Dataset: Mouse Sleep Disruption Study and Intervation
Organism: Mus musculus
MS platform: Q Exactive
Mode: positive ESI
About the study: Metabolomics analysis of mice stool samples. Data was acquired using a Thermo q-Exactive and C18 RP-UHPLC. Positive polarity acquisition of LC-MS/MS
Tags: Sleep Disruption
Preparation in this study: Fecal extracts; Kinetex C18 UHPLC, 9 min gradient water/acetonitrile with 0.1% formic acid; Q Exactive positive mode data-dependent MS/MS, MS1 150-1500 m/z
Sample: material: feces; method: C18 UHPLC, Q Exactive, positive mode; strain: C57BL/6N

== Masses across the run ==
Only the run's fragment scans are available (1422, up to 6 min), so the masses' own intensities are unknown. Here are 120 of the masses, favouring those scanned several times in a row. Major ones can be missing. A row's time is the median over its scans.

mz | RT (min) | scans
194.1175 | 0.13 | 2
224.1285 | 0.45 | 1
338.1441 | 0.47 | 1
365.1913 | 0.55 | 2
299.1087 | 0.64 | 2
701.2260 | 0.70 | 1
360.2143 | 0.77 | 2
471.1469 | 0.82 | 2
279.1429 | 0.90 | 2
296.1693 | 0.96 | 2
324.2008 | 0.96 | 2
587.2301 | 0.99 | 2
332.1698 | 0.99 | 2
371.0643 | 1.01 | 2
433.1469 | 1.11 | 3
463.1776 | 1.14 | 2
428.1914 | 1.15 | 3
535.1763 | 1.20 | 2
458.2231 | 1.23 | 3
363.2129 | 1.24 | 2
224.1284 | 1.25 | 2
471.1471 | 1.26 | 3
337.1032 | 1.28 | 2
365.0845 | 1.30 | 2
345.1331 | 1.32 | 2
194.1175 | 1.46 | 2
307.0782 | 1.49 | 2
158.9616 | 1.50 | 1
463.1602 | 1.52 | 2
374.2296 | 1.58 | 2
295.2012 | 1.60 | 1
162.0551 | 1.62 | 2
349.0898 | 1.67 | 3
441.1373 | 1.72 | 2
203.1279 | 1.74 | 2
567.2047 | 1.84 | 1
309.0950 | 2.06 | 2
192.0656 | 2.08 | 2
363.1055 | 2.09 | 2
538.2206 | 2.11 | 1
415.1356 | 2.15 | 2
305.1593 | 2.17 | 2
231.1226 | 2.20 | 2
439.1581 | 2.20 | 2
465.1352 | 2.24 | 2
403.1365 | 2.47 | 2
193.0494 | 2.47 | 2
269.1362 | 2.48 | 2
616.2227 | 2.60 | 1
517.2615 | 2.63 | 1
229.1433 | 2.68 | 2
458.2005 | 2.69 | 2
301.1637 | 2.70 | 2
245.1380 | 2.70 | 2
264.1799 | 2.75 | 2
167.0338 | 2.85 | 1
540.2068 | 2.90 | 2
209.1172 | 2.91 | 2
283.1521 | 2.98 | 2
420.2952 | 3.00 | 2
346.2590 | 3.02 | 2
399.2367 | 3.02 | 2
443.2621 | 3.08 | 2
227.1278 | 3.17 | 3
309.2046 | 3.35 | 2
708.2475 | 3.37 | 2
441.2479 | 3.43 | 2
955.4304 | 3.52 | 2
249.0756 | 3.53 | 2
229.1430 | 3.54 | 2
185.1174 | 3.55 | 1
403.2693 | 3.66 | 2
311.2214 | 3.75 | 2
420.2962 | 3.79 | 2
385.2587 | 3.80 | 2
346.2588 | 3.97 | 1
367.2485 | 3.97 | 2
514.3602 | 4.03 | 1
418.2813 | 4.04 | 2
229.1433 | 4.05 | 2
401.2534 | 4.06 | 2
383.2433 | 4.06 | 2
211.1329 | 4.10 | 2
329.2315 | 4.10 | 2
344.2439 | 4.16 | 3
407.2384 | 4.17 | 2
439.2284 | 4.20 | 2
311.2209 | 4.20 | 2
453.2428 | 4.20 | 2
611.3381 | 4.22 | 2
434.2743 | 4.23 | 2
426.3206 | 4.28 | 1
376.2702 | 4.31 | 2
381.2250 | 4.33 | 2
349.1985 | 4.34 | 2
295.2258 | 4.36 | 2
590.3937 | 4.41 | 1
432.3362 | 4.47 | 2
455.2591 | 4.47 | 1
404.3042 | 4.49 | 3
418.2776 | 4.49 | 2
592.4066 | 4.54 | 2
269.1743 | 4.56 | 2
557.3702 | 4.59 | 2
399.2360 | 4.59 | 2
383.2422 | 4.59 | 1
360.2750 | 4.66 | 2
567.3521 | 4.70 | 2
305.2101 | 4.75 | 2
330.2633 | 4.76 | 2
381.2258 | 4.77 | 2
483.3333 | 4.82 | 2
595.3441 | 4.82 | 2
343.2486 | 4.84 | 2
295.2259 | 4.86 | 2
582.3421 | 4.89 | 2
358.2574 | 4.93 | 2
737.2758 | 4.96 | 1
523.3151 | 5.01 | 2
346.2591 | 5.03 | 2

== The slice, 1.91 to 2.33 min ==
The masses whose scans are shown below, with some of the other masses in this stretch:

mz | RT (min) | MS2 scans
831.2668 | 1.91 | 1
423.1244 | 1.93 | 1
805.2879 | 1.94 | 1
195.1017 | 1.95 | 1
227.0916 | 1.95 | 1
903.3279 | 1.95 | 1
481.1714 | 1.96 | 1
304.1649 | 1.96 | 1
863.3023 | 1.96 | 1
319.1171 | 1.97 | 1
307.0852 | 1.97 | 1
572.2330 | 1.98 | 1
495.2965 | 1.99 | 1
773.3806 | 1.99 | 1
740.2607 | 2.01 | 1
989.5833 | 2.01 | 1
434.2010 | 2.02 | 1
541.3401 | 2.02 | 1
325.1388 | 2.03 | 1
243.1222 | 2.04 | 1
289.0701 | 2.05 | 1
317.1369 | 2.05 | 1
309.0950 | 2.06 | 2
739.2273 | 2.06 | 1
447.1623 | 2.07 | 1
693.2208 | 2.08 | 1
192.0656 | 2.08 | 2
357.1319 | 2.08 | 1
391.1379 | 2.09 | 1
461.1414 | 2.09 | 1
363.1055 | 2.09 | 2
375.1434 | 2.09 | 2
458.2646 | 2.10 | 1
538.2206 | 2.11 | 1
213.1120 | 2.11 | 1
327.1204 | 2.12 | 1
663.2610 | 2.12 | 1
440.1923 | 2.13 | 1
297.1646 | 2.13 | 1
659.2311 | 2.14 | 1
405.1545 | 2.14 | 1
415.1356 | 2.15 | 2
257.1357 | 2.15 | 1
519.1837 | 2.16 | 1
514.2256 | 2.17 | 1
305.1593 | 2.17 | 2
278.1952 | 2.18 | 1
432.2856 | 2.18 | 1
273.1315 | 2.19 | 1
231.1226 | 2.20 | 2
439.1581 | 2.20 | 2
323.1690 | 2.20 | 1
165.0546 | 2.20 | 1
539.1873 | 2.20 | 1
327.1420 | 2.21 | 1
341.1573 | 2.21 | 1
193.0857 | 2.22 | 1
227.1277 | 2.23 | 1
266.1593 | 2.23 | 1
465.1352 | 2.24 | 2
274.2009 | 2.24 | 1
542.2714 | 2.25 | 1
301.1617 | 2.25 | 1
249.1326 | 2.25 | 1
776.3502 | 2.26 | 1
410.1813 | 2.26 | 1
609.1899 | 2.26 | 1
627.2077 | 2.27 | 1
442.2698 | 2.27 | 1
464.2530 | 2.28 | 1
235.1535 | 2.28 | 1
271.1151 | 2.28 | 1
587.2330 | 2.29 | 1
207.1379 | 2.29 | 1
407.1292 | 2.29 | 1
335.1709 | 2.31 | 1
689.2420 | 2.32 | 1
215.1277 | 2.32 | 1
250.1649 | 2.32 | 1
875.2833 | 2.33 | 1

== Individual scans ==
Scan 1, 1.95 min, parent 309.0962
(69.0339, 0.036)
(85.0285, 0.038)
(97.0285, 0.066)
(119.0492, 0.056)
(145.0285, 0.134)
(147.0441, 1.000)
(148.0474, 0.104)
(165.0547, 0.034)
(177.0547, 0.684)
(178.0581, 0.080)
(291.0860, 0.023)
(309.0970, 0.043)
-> Ion formula C15H17O7+; adduct and structure open.
Peaks:
97.0285 C5H5O2+
119.0492 C8H7O+ (C7H10O6 lost)
145.0285 C9H5O2+ (C6H12O5 lost)
147.0441 C9H7O2+ (C6H10O5 lost)
177.0547 C10H9O3+ (C5H8O4 lost)
309.0970 precursor

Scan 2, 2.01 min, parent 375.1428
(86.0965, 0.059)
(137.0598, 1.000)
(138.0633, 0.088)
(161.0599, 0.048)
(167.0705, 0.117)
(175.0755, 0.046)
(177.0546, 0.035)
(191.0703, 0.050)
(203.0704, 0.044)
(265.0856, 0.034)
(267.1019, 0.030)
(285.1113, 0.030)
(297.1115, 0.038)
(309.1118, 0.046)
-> Ion formula C20H23O7+; adduct and structure open.
Candidates for C20H22O7 [M+H]+, with the chance of each:
6% Nortrachelogenin, COc1cc(CC2COC(=O)C2(O)Cc2ccc(O)c(OC)c2)ccc1O
4% COc1cc(C2OCC3(OC3c3ccc(O)c(OC)c3)C2CO)ccc1O
90% not listed
Peaks:
137.0598 C8H9O2+
161.0599 C10H9O2+
167.0705 C9H11O3+
175.0755 C11H11O2+
191.0703 C11H11O3+ (C9H12O4 lost)
203.0704 C12H11O3+ (C8H12O4 lost)
309.1118 C19H17O4+

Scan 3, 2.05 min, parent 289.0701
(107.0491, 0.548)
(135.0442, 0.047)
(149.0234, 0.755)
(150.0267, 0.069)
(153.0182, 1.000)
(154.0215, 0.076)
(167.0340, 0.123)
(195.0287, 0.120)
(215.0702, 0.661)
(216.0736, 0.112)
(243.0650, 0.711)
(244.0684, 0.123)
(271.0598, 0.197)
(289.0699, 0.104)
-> C15H12O6, seen as [M+H]+. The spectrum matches Dihydrokaempferol, O=C1c2c(O)cc(O)cc2OC(c2ccc(O)cc2)C1O (MSI level 2). Belongs to Flavonoids.
Peaks:
107.0491 C7H7O+ (C8H6O5 lost)
135.0442 C8H7O2+ (C7H6O4 lost)
149.0234 C8H5O3+ (C7H8O3 lost)
153.0182 C7H5O4+ (C8H8O2 lost)
167.0340 C8H7O4+ (C7H6O2 lost)
195.0287 C9H7O5+ (C6H6O lost)
215.0702 C13H11O3+ (C2H2O3 lost)
243.0650 C14H11O4+ (CH2O2 lost)
271.0598 C15H11O5+ (H2O lost)
289.0699 precursor

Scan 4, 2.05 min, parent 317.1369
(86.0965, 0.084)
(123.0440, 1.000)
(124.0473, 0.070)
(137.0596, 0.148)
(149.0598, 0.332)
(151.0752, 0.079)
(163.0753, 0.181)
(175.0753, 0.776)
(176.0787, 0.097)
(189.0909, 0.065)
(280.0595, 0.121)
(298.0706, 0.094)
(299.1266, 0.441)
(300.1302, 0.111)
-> Ion formula C18H21O5+; adduct and structure open.
Peaks:
123.0440 C7H7O2+ (C11H14O3 lost)
137.0596 C8H9O2+ (C10H12O3 lost)
149.0598 C9H9O2+ (C9H12O3 lost)
151.0752 C9H11O2+ (C9H10O3 lost)
163.0753 C10H11O2+ (C8H10O3 lost)
175.0753 C11H11O2+ (C7H10O3 lost)
189.0909 C12H13O2+ (C6H8O3 lost)
299.1266 C18H19O4+ (H2O lost)

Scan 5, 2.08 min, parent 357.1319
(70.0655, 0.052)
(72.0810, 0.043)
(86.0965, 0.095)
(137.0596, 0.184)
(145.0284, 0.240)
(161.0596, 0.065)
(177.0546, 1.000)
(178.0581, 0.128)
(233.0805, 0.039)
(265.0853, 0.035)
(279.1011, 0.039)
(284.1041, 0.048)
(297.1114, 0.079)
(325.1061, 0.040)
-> Ion formula C20H21O6+; adduct and structure open.
Peaks:
137.0596 C8H9O2+
145.0284 C9H5O2+
161.0596 C10H9O2+ (C10H12O4 lost)
177.0546 C10H9O3+ (C10H12O3 lost)
297.1114 C18H17O4+ (C2H4O2 lost)

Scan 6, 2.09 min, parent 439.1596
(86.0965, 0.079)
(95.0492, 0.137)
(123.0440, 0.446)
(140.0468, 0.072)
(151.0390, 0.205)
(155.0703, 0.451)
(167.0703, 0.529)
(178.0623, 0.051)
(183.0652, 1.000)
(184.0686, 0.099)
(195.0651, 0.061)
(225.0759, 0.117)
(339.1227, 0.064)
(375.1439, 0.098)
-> Ion C21H27O10+, likely [M+H]+ of C21H26O10; structure open.
Candidates for C21H26O10 [M+H]+, with the chance of each:
19% COc1cc(C(O)C(CO)Oc2c(OC)cc(C(=O)CO)cc2OC)cc(OC)c1O (in silico)
81% not listed
Peaks:
95.0492 C6H7O+
123.0440 C7H7O2+
151.0390 C8H7O3+
155.0703 C8H11O3+
167.0703 C9H11O3+
183.0652 C9H11O4+
195.0651 C10H11O4+
225.0759 C11H13O5+
339.1227 C20H19O5+
375.1439 C20H23O7+ (CH2O2 + H2O lost)

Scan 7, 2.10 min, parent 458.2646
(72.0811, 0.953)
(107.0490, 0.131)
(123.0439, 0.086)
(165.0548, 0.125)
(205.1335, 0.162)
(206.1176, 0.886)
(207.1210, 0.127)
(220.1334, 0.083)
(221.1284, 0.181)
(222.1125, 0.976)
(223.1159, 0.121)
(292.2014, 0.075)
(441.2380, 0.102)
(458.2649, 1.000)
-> Ion C25H36N3O5+, likely [M+H]+ of C25H35N3O5; structure open. Class: Phenols.
Candidates for C25H35N3O5 [M+H]+, with the chance of each:
10% NCCCCN(CCCNC(=O)CCc1ccc(O)cc1)C(=O)CCc1ccc(O)c(O)c1 (in silico)
6% NCCCCN(CCCNC(=O)CCc1ccc(O)c(O)c1)C(=O)CCc1ccc(O)cc1 (in silico)
84% not listed
Peaks:
72.0811 C4H10N+
107.0490 C7H7O+
123.0439 C7H7O2+
165.0548 C9H9O3+
205.1335 C12H17N2O+
206.1176 C12H16NO2+
220.1334 C13H18NO2+
221.1284 C12H17N2O2+
222.1125 C12H16NO3+
292.2014 C16H26N3O2+ (C9H10O3 lost)
441.2380 C25H33N2O5+ (NH3 lost)
458.2649 precursor

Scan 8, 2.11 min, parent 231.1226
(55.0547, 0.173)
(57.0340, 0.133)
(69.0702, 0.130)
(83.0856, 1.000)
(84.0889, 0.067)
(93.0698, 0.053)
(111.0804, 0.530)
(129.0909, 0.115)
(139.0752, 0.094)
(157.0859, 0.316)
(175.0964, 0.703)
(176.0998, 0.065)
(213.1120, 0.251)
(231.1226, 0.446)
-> Ion formula C11H19O5+; adduct and structure open.
Candidates for C11H18O5 [M+H]+, with the chance of each:
24% 8-(oxiran-2-ylmethoxy)-8-oxooctanoic acid, O=C(O)CCCCCCC(=O)OCC1CO1
3% O=C1CCCCCCC(=O)OC(CO)CO1 (in silico)
73% not listed
Peaks:
55.0547 C4H7+ (C7H12O5 lost)
57.0340 C3H5O+ (C8H14O4 lost)
69.0702 C5H9+ (C6H10O5 lost)
83.0856 C6H11+ (C5H8O5 lost)
93.0698 C7H9+ (C4H10O5 lost)
111.0804 C7H11O+ (C4H8O4 lost)
129.0909 C7H13O2+ (C4H6O3 lost)
139.0752 C8H11O2+ (C3H8O3 lost)
157.0859 C8H13O3+ (C3H6O2 lost)
175.0964 C8H15O4+ (C3H4O lost)
213.1120 C11H17O4+ (H2O lost)
231.1226 precursor

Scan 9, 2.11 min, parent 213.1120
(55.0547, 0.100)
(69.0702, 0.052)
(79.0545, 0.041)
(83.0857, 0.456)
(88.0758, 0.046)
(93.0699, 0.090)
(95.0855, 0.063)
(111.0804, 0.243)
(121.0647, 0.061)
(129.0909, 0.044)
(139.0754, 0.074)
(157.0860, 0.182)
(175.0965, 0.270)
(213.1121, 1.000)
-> Ion formula C11H17O4+; adduct and structure open.
Candidates, with the chance of each:
26% 8-oxo-8-prop-2-ynoxyoctanoic acid, C#CCOC(=O)CCCCCCC(=O)O as [M+H]+
12% 8-(oxiran-2-ylmethoxy)-8-oxooctanoic acid, O=C(O)CCCCCCC(=O)OCC1CO1 as [M+H-H2O]+
62% not listed
Peaks:
55.0547 C4H7+ (C7H10O4 lost)
69.0702 C5H9+ (C6H8O4 lost)
79.0545 C6H7+ (C5H10O4 lost)
83.0857 C6H11+ (C5H6O4 lost)
93.0699 C7H9+ (C4H8O4 lost)
95.0855 C7H11+ (C4H6O4 lost)
111.0804 C7H11O+ (C4H6O3 lost)
121.0647 C8H9O+ (C3H8O3 lost)
129.0909 C7H13O2+ (C4H4O2 lost)
139.0754 C8H11O2+ (C3H6O2 lost)
157.0860 C8H13O3+ (C3H4O lost)
175.0965 C8H15O4+ (C3H2 lost)
213.1121 precursor

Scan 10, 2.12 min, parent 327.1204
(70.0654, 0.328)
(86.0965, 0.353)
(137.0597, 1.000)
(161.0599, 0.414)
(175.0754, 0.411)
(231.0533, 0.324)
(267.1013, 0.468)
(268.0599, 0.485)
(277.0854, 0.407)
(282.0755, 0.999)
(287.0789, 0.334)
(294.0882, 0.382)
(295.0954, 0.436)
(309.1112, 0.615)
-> Neutral losses: H2O to 309.1112, CH4O to 295.0954. Low-mass fragments fit 86.0965 C5H12N+, 70.0654 C4H8N+. Commonly read as 86.0965 (leucine or isoleucine immonium), 70.0654 (proline immonium), though other structures fit.

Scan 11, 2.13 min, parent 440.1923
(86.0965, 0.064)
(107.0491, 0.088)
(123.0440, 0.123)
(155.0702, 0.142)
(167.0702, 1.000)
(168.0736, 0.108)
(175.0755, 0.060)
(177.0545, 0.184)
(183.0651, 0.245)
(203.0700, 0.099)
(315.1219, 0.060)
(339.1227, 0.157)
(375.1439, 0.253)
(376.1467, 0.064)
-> Ion C21H30NO9+, likely [M+NH4]+ of C21H26O9; structure open.
Peaks:
107.0491 C7H7O+
123.0440 C7H7O2+
155.0702 C8H11O3+
167.0702 C9H11O3+
175.0755 C11H11O2+
177.0545 C10H9O3+
183.0651 C9H11O4+
203.0700 C12H11O3+
315.1219 C18H19O5+
339.1227 C20H19O5+
375.1439 C20H23O7+

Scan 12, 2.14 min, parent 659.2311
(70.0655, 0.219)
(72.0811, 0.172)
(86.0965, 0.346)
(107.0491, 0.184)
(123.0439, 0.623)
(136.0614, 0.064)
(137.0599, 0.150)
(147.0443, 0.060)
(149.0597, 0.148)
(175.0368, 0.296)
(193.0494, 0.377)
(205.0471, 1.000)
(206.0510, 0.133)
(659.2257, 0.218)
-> Low-mass fragments fit 86.0965 C5H12N+, 72.0811 C4H10N+, 70.0655 C4H8N+. Commonly read as 86.0965 (leucine or isoleucine immonium), 70.0655 (proline immonium), though other structures fit.

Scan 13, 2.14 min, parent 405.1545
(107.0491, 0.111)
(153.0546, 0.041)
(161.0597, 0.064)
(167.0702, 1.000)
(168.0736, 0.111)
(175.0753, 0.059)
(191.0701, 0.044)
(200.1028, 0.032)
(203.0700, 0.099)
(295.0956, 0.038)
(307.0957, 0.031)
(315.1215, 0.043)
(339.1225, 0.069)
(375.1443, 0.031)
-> Ion formula C21H25O8+; adduct and structure open.
Peaks:
107.0491 C7H7O+
153.0546 C8H9O3+
161.0597 C10H9O2+
167.0702 C9H11O3+
175.0753 C11H11O2+
191.0701 C11H11O3+
203.0700 C12H11O3+
315.1215 C18H19O5+ (C3H6O3 lost)
339.1225 C20H19O5+

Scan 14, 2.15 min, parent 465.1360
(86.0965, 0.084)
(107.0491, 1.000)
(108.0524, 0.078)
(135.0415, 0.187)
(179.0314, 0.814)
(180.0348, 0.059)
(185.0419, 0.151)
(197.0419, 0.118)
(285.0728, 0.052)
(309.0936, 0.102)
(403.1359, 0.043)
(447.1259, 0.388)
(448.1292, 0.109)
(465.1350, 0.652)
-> Best ion formula, uncertain: C20H26NaO11+.
Peaks:
107.0491 C7H7O+
135.0415 C6H8NaO2+
179.0314 C7H8NaO4+
185.0419 C6H10NaO5+
197.0419 C7H10NaO5+
285.0728 C14H14NaO5+ (C6H12O6 lost)
309.0936 C13H18NaO7+ (C7H8O4 lost)
403.1359 C19H24NaO8+ (CH2O3 lost)
447.1259 C20H24NaO10+ (H2O lost)
465.1350 precursor

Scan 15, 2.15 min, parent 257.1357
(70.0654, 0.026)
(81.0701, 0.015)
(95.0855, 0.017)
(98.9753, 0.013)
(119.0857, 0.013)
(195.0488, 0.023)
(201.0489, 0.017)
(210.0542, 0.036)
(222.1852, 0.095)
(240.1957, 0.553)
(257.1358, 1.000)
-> Best ion formula, uncertain: C11H22NaO5+. This ion alone may not settle the call.

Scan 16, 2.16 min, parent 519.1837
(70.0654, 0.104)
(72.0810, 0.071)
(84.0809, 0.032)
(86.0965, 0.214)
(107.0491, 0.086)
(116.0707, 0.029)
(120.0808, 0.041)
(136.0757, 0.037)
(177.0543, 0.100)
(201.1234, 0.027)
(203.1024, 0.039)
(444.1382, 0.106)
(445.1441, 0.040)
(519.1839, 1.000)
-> Low-mass fragments fit 120.0808 C8H10N+, 116.0707 C5H10NO2+, 86.0965 C5H12N+, 84.0809 C5H10N+, 72.0810 C4H10N+, 70.0654 C4H8N+. Commonly read as 120.0808 (phenylalanine immonium), 86.0965 (leucine or isoleucine immonium), 70.0654 (proline immonium), though other structures fit.

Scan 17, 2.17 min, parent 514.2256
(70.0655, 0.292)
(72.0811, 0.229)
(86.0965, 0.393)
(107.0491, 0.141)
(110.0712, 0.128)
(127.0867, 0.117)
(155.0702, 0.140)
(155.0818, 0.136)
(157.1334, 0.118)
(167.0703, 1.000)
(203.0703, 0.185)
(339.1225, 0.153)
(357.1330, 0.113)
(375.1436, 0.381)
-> Ion formula C24H36NO11+; adduct and structure open.
Peaks:
107.0491 C7H7O+
155.0702 C8H11O3+
167.0703 C9H11O3+
203.0703 C12H11O3+

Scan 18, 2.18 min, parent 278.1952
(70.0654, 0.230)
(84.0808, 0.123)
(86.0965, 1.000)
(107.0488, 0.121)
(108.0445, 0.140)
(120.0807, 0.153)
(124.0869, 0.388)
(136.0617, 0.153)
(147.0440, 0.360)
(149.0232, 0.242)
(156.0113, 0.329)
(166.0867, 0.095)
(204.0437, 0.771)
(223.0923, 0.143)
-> Low-mass fragments fit 120.0807 C8H10N+, 86.0965 C5H12N+, 84.0808 C5H10N+, 70.0654 C4H8N+. Commonly read as 120.0807 (phenylalanine immonium), 86.0965 (leucine or isoleucine immonium), 70.0654 (proline immonium), though other structures fit.

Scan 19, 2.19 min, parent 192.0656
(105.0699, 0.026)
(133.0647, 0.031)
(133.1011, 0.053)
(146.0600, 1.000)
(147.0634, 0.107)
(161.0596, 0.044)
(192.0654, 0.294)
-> Ion C10H10NO3+, likely [M+H]+ of C10H9NO3; structure open.
Candidates for C10H9NO3 [M+H]+, with the chance of each:
43% 5-hydroxyindole-3-acetic acid, O=C(O)Cc1c[nH]c2ccc(O)cc12
12% (2-oxo-2,3-dihydro-1H-indol-3-yl)acetic acid, O=C(O)CC1C(O)=Nc2ccccc21
45% not listed
Peaks:
146.0600 C9H8NO+ (CH2O2 lost)
192.0654 precursor

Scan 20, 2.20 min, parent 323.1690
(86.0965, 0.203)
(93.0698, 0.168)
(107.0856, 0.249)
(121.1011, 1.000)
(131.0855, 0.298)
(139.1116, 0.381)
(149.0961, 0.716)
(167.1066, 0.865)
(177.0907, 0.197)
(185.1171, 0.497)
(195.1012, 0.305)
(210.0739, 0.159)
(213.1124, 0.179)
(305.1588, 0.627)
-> Formula only (level 4): C14H26O8, [M+H]+.
Peaks:
93.0698 C7H9+
107.0856 C8H11+
121.1011 C9H13+
131.0855 C10H11+
139.1116 C9H15O+ (C5H12O7 lost)
149.0961 C10H13O+
167.1066 C10H15O2+
177.0907 C11H13O2+
185.1171 C10H17O3+ (C4H10O5 lost)
195.1012 C11H15O3+
213.1124 C11H17O4+
305.1588 C14H25O7+ (H2O lost)

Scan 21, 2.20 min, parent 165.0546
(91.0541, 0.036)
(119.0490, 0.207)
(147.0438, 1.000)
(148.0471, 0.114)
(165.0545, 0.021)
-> C9H8O3, seen as [M+H]+. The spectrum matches p-coumaric acid, O=C(O)C=Cc1ccc(O)cc1 (MSI level 2). Compound class: Phenylpropanoids and polyketides > Cinnamic acids and derivatives.
Peaks:
91.0541 C7H7+ benzyl/tropylium
119.0490 C8H7O+ (CH2O2 lost)
147.0438 C9H7O2+ coumaroyl acylium
165.0545 precursor

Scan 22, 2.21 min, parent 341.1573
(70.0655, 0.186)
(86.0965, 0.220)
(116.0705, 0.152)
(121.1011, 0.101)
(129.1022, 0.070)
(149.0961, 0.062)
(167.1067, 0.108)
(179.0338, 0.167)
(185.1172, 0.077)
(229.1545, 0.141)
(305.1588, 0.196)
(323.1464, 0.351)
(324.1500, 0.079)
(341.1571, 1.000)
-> Neutral losses: H2O to 323.1464. Low-mass fragments fit 121.1011 C9H13+, 116.0705 C5H10NO2+, 86.0965 C5H12N+, 70.0655 C4H8N+. Commonly read as 86.0965 (leucine or isoleucine immonium), 70.0655 (proline immonium), though other structures fit.

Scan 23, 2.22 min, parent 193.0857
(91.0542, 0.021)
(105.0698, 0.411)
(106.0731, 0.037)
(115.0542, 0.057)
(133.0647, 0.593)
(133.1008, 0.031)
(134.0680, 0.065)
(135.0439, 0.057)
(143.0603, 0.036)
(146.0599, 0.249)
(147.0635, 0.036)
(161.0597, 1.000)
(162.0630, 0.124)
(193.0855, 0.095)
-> Ion formula C11H13O3+; adduct and structure open. Class: Phenols.
Peaks:
105.0698 C8H9+ (C3H4O3 lost)
115.0542 C9H7+ (C2H6O3 lost)
133.0647 C9H9O+ (C2H4O2 lost)
135.0439 C8H7O2+ (C3H6O lost)
161.0597 C10H9O2+ (CH4O lost)
193.0855 precursor

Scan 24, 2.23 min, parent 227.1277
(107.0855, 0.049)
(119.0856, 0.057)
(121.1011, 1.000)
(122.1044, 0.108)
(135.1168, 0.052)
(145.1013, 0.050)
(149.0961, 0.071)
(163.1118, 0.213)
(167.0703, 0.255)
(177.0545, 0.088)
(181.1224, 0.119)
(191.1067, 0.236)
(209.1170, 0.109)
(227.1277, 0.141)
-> Ion formula C12H19O4+; adduct and structure open.
Peaks:
107.0855 C8H11+ (C4H8O4 lost)
119.0856 C9H11+ (C3H8O4 lost)
121.1011 C9H13+ (C3H6O4 lost)
135.1168 C10H15+ (C2H4O4 lost)
145.1013 C11H13+
149.0961 C10H13O+ (C2H6O3 lost)
163.1118 C11H15O+ (CH2O2 + H2O lost)
167.0703 C9H11O3+ (C3H8O lost)
181.1224 C11H17O2+ (CH2O2 lost)
191.1067 C12H15O2+ (2 H2O lost)
209.1170 C12H17O3+ (H2O lost)
227.1277 precursor

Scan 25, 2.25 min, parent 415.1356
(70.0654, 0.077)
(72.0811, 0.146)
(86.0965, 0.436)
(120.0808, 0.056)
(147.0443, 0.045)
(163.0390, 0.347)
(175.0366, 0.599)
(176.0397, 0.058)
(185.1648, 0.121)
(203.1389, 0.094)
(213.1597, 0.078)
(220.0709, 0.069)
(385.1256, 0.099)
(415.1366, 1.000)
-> Neutral losses: CH2O to 385.1256. Low-mass fragments fit 120.0808 C8H10N+, 86.0965 C5H12N+, 72.0811 C4H10N+, 70.0654 C4H8N+. Commonly read as 86.0965 (leucine or isoleucine immonium), though other structures fit. Ranked ion formulas (unconfirmed): C18H27N2O5S2+, score 0.10.

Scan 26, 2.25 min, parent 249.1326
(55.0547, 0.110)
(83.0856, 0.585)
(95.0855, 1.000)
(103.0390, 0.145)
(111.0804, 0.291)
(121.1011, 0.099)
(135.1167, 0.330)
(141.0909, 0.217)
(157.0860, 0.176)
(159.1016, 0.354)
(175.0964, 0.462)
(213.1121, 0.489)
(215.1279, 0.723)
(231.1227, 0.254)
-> A weak lead: MG 8:1;O2, C11H20O6, [M+H]+.
Peaks:
55.0547 C4H7+ (C7H14O6 lost)
83.0856 C6H11+ (C5H10O6 lost)
95.0855 C7H11+ (C4H10O6 lost)
103.0390 C4H7O3+ (C7H14O3 lost)
111.0804 C7H11O+ (C4H10O5 lost)
121.1011 C9H13+
135.1167 C10H15+
141.0909 C8H13O2+ (C3H8O4 lost)
157.0860 C8H13O3+ (C3H8O3 lost)
159.1016 C8H15O3+ (C3H6O3 lost)
175.0964 C8H15O4+ (C3H6O2 lost)
213.1121 C11H17O4+ (2 H2O lost)
231.1227 C11H19O5+ (H2O lost)

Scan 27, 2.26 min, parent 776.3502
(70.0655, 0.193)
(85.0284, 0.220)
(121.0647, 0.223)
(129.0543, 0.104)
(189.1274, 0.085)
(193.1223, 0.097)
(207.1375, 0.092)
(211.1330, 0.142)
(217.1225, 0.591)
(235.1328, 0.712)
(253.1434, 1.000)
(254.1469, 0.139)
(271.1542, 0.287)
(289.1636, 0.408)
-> Low-mass fragments fit 85.0284 C4H5O2+, 70.0655 C4H8N+. Commonly read as 70.0655 (proline immonium), though other structures fit.

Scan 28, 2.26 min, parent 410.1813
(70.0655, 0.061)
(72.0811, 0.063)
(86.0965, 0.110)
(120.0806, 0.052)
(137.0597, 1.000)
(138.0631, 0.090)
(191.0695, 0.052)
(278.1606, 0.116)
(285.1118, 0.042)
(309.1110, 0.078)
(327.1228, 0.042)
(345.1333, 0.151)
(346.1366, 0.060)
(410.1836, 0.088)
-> Ion C20H28NO8+, likely [M+NH4]+ of C20H24O8; structure open.
Candidates for C20H24O8 [M+NH4]+, with the chance of each:
9% Massoniresinol, COc1cc(CC2(O)COC(c3ccc(O)c(OC)c3)C2(O)CO)ccc1O
6% COc1cc(C2Oc3c(OC)cc(C(O)C(O)CO)cc3C2CO)ccc1O
85% not listed
Peaks:
137.0597 C8H9O2+
191.0695 C11H11O3+
278.1606 C12H24NO6+ (C8H4O2 lost)
285.1118 C17H17O4+
309.1110 C19H17O4+
327.1228 C19H19O5+
345.1333 C19H21O6+
410.1836 precursor

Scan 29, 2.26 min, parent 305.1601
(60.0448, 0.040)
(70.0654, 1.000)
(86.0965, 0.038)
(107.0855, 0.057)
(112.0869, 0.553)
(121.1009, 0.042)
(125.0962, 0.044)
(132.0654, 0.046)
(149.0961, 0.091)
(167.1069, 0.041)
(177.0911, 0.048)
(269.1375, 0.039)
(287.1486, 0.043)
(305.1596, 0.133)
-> Elutes with scan 20, and together they fit one molecule, C14H26O8, as [M+H]+ there and [M+H-H2O]+ here. From this scan alone: Best ion formula, uncertain: C15H21N4O3+.
Candidates for C15H20N4O3 [M+H]+, with the chance of each:
13% COc1cc(C=CC(=O)NC2CCCN2C(=N)N)ccc1O (in silico)
87% not listed
Peaks:
70.0654 C4H8N+
107.0855 C8H11+ (C7H10N4O3 lost)
112.0869 C5H10N3+ (C10H11NO3 lost)
121.1009 C9H13+ (C6H8N4O3 lost)
125.0962 C8H13O+ (C7H8N4O2 lost)
132.0654 C5H10NO3+ (C10H11N3 lost)
149.0961 C10H13O+ (C5H8N4O2 lost)
167.1069 C10H15O2+ (C5H6N4O lost)
177.0911 C11H13O2+ (C4H8N4O lost)
287.1486 C15H19N4O2+ (H2O lost)
305.1596 precursor

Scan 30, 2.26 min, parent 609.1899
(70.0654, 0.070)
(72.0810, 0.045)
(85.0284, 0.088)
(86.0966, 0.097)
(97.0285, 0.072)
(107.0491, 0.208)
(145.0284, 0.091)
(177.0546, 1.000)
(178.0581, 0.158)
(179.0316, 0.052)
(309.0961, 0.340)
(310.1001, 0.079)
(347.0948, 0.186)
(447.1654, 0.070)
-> Low-mass fragments fit 86.0966 C5H12N+, 85.0284 C4H5O2+, 70.0654 C4H8N+.

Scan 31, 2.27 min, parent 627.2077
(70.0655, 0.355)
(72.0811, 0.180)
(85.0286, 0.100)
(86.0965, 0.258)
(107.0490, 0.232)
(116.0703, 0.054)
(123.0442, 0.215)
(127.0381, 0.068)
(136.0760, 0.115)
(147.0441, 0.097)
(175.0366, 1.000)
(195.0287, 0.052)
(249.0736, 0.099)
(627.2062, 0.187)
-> Low-mass fragments fit 136.0760 C8H10NO+, 116.0703 C5H10NO2+, 86.0965 C5H12N+, 85.0286 C4H5O2+, 72.0811 C4H10N+, 70.0655 C4H8N+. Commonly read as 86.0965 (leucine or isoleucine immonium), 70.0655 (proline immonium), though other structures fit.

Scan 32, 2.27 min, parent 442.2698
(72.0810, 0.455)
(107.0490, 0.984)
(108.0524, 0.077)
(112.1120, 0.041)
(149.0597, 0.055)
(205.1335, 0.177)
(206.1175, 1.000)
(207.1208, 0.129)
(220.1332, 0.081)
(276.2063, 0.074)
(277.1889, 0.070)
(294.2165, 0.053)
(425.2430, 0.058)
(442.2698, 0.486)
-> Ion C25H36N3O4+, likely [M+H]+ of C25H35N3O4; structure open.
Candidates for C25H35N3O4 [M+H]+, with the chance of each:
17% NCCCCN(CCCNC(=O)CCc1ccc(O)cc1)C(=O)CCc1ccc(O)cc1 (in silico)
3% O=C(CCc1ccc(O)cc1)NCCCCNCCCNC(=O)CCc1ccc(O)cc1 (in silico)
80% not listed
Peaks:
72.0810 C4H10N+
107.0490 C7H7O+
112.1120 C7H14N+
149.0597 C9H9O2+
205.1335 C12H17N2O+
206.1175 C12H16NO2+
220.1332 C13H18NO2+
276.2063 C16H26N3O+ (C9H10O3 lost)
294.2165 C16H28N3O2+ (C9H8O2 lost)
425.2430 C25H33N2O4+ (NH3 lost)
442.2698 precursor

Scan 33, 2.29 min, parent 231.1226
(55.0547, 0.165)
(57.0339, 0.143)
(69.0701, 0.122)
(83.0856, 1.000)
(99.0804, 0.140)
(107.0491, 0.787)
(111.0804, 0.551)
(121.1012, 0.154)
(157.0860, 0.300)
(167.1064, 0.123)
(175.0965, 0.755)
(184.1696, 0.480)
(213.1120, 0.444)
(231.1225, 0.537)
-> Comes out with scan 26, and the two masses fit one molecule, C11H20O6, as [M+H]+ there and [M+H-H2O]+ here. So this ion is probably C11H19O5+.
Peaks:
55.0547 C4H7+ (C7H12O5 lost)
57.0339 C3H5O+ (C8H14O4 lost)
69.0701 C5H9+ (C6H10O5 lost)
83.0856 C6H11+ (C5H8O5 lost)
99.0804 C6H11O+ (C5H8O4 lost)
107.0491 C7H7O+
111.0804 C7H11O+ (C4H8O4 lost)
121.1012 C9H13+ (C2H6O5 lost)
157.0860 C8H13O3+ (C3H6O2 lost)
167.1064 C10H15O2+ (CH2O2 + H2O lost)
175.0965 C8H15O4+ (C3H4O lost)
213.1120 C11H17O4+ (H2O lost)
231.1225 precursor

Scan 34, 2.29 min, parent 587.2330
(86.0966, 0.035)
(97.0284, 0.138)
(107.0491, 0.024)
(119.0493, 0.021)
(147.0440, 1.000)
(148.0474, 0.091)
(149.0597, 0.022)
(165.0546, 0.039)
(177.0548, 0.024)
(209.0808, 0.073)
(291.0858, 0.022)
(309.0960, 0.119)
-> Best ion formula, uncertain: C27H39O14+.
Peaks:
97.0284 C5H5O2+
147.0440 C9H7O2+
209.0808 C11H13O4+
309.0960 C15H17O7+

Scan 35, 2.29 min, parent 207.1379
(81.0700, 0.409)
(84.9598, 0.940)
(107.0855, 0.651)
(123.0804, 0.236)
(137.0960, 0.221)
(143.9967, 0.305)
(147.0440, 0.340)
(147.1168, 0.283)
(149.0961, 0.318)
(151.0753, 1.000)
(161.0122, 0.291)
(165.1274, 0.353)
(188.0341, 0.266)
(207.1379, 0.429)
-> Neutral losses: C2H2O to 165.1274, C4H8 to 151.0753, C2H4O2 to 147.1168. Low-mass fragments fit 147.1168 C11H15+, 107.0855 C8H11+, 81.0700 C6H9+.

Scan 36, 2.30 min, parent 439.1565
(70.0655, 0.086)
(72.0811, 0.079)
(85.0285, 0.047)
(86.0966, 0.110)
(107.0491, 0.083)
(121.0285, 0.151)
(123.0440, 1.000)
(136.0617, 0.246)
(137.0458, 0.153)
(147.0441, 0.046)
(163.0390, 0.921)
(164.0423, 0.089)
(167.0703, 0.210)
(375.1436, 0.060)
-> Low-mass fragments fit 86.0966 C5H12N+, 72.0811 C4H10N+, 70.0655 C4H8N+.

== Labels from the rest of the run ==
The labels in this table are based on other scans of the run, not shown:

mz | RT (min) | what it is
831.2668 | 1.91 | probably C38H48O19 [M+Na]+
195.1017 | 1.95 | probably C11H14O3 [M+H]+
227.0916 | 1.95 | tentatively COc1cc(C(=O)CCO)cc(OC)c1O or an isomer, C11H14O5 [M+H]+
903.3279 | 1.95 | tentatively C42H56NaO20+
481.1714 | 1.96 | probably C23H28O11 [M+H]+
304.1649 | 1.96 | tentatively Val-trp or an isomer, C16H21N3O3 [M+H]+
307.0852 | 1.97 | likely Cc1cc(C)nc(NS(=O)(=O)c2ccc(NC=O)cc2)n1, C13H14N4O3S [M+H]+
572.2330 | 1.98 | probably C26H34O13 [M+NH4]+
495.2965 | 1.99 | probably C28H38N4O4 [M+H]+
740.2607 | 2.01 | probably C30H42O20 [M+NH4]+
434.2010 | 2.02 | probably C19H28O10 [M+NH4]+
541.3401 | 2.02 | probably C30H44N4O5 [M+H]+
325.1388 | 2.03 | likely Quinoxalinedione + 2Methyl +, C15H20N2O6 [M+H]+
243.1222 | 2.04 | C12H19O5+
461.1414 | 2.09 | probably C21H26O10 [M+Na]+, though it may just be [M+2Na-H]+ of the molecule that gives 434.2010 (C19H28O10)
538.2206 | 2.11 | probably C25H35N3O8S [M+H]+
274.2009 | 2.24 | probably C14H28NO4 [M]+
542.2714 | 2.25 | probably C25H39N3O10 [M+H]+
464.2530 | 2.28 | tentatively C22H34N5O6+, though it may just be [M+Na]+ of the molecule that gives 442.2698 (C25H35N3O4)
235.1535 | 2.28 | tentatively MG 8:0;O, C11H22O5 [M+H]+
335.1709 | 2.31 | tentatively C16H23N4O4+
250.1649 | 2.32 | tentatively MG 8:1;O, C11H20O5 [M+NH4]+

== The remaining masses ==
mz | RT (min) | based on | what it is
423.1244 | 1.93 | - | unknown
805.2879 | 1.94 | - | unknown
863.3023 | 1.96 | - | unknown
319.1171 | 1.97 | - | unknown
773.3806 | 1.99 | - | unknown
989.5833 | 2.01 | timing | probably [2M+H]+ of the molecule that gives 495.2965 (C28H38N4O4)
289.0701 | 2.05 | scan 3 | putatively Dihydrokaempferol, C15H12O6 [M+H]+
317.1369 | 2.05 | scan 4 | C18H21O5+
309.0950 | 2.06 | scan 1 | C15H17O7+
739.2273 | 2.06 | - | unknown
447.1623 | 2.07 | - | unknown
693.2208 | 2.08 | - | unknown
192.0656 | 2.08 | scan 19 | probably C10H9NO3 [M+H]+
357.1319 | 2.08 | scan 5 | C20H21O6+
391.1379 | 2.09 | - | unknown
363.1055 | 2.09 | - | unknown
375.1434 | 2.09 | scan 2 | C20H23O7+
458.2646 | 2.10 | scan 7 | probably C25H35N3O5 [M+H]+
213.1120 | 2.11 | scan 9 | C11H17O4+
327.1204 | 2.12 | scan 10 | unknown
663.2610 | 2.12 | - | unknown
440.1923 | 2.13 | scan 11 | probably C21H26O9 [M+NH4]+
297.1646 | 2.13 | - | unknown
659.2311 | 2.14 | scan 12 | unknown
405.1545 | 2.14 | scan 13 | C21H25O8+
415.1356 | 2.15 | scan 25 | unknown
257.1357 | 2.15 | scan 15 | tentatively C11H22NaO5+
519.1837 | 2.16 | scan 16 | unknown
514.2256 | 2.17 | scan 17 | C24H36NO11+
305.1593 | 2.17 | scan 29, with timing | tentatively C15H21N4O3+, though it may just be [M+H-H2O]+ of the molecule that gives 323.1690 (C14H26O8)
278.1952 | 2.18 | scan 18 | unknown
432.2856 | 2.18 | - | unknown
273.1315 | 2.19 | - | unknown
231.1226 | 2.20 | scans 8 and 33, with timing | probably [M+H-H2O]+ of the molecule that gives 249.1326 (tentatively MG 8:1;O2)
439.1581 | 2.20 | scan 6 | probably C21H26O10 [M+H]+
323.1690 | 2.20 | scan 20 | probably C14H26O8 [M+H]+
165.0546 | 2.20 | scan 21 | putatively p-coumaric acid, C9H8O3 [M+H]+
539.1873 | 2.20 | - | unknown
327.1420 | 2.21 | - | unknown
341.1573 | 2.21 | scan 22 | unknown
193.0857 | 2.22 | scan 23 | C11H13O3+
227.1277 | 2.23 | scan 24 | C12H19O4+
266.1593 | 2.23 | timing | probably [M+NH4]+ of the molecule that gives 249.1326 (tentatively MG 8:1;O2)
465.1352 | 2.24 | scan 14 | tentatively C20H26NaO11+
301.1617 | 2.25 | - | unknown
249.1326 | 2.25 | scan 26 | tentatively MG 8:1;O2, C11H20O6 [M+H]+
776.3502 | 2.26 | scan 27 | unknown
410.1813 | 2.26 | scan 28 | probably C20H24O8 [M+NH4]+
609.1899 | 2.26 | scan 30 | unknown
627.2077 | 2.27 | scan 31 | unknown
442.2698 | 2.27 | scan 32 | probably C25H35N3O4 [M+H]+
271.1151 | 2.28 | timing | probably [M+Na]+ of the molecule that gives 249.1326 (tentatively MG 8:1;O2)
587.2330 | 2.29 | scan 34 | tentatively C27H39O14+
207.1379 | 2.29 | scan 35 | unknown
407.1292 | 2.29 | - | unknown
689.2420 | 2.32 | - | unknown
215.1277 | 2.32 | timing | probably [M+H-H2O]+ of the molecule that gives 250.1649 (tentatively MG 8:1;O)
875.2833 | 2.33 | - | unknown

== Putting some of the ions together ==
- At 1.99 min, 2 masses probably come from one molecule, C28H38N4O4: 495.2965 [M+H]+ and 989.5833 [2M+H]+.
- At 2.25 min, 4 masses probably come from one molecule, tentatively MG 8:1;O2 (C11H20O6): 249.1326 [M+H]+, 271.1151 [M+Na]+, 266.1593 [M+NH4]+ and 231.1226 [M+H-H2O]+.
- At 2.32 min, 2 masses probably come from one molecule, tentatively MG 8:1;O (C11H20O5): 250.1649 [M+NH4]+ and 215.1277 [M+H-H2O]+.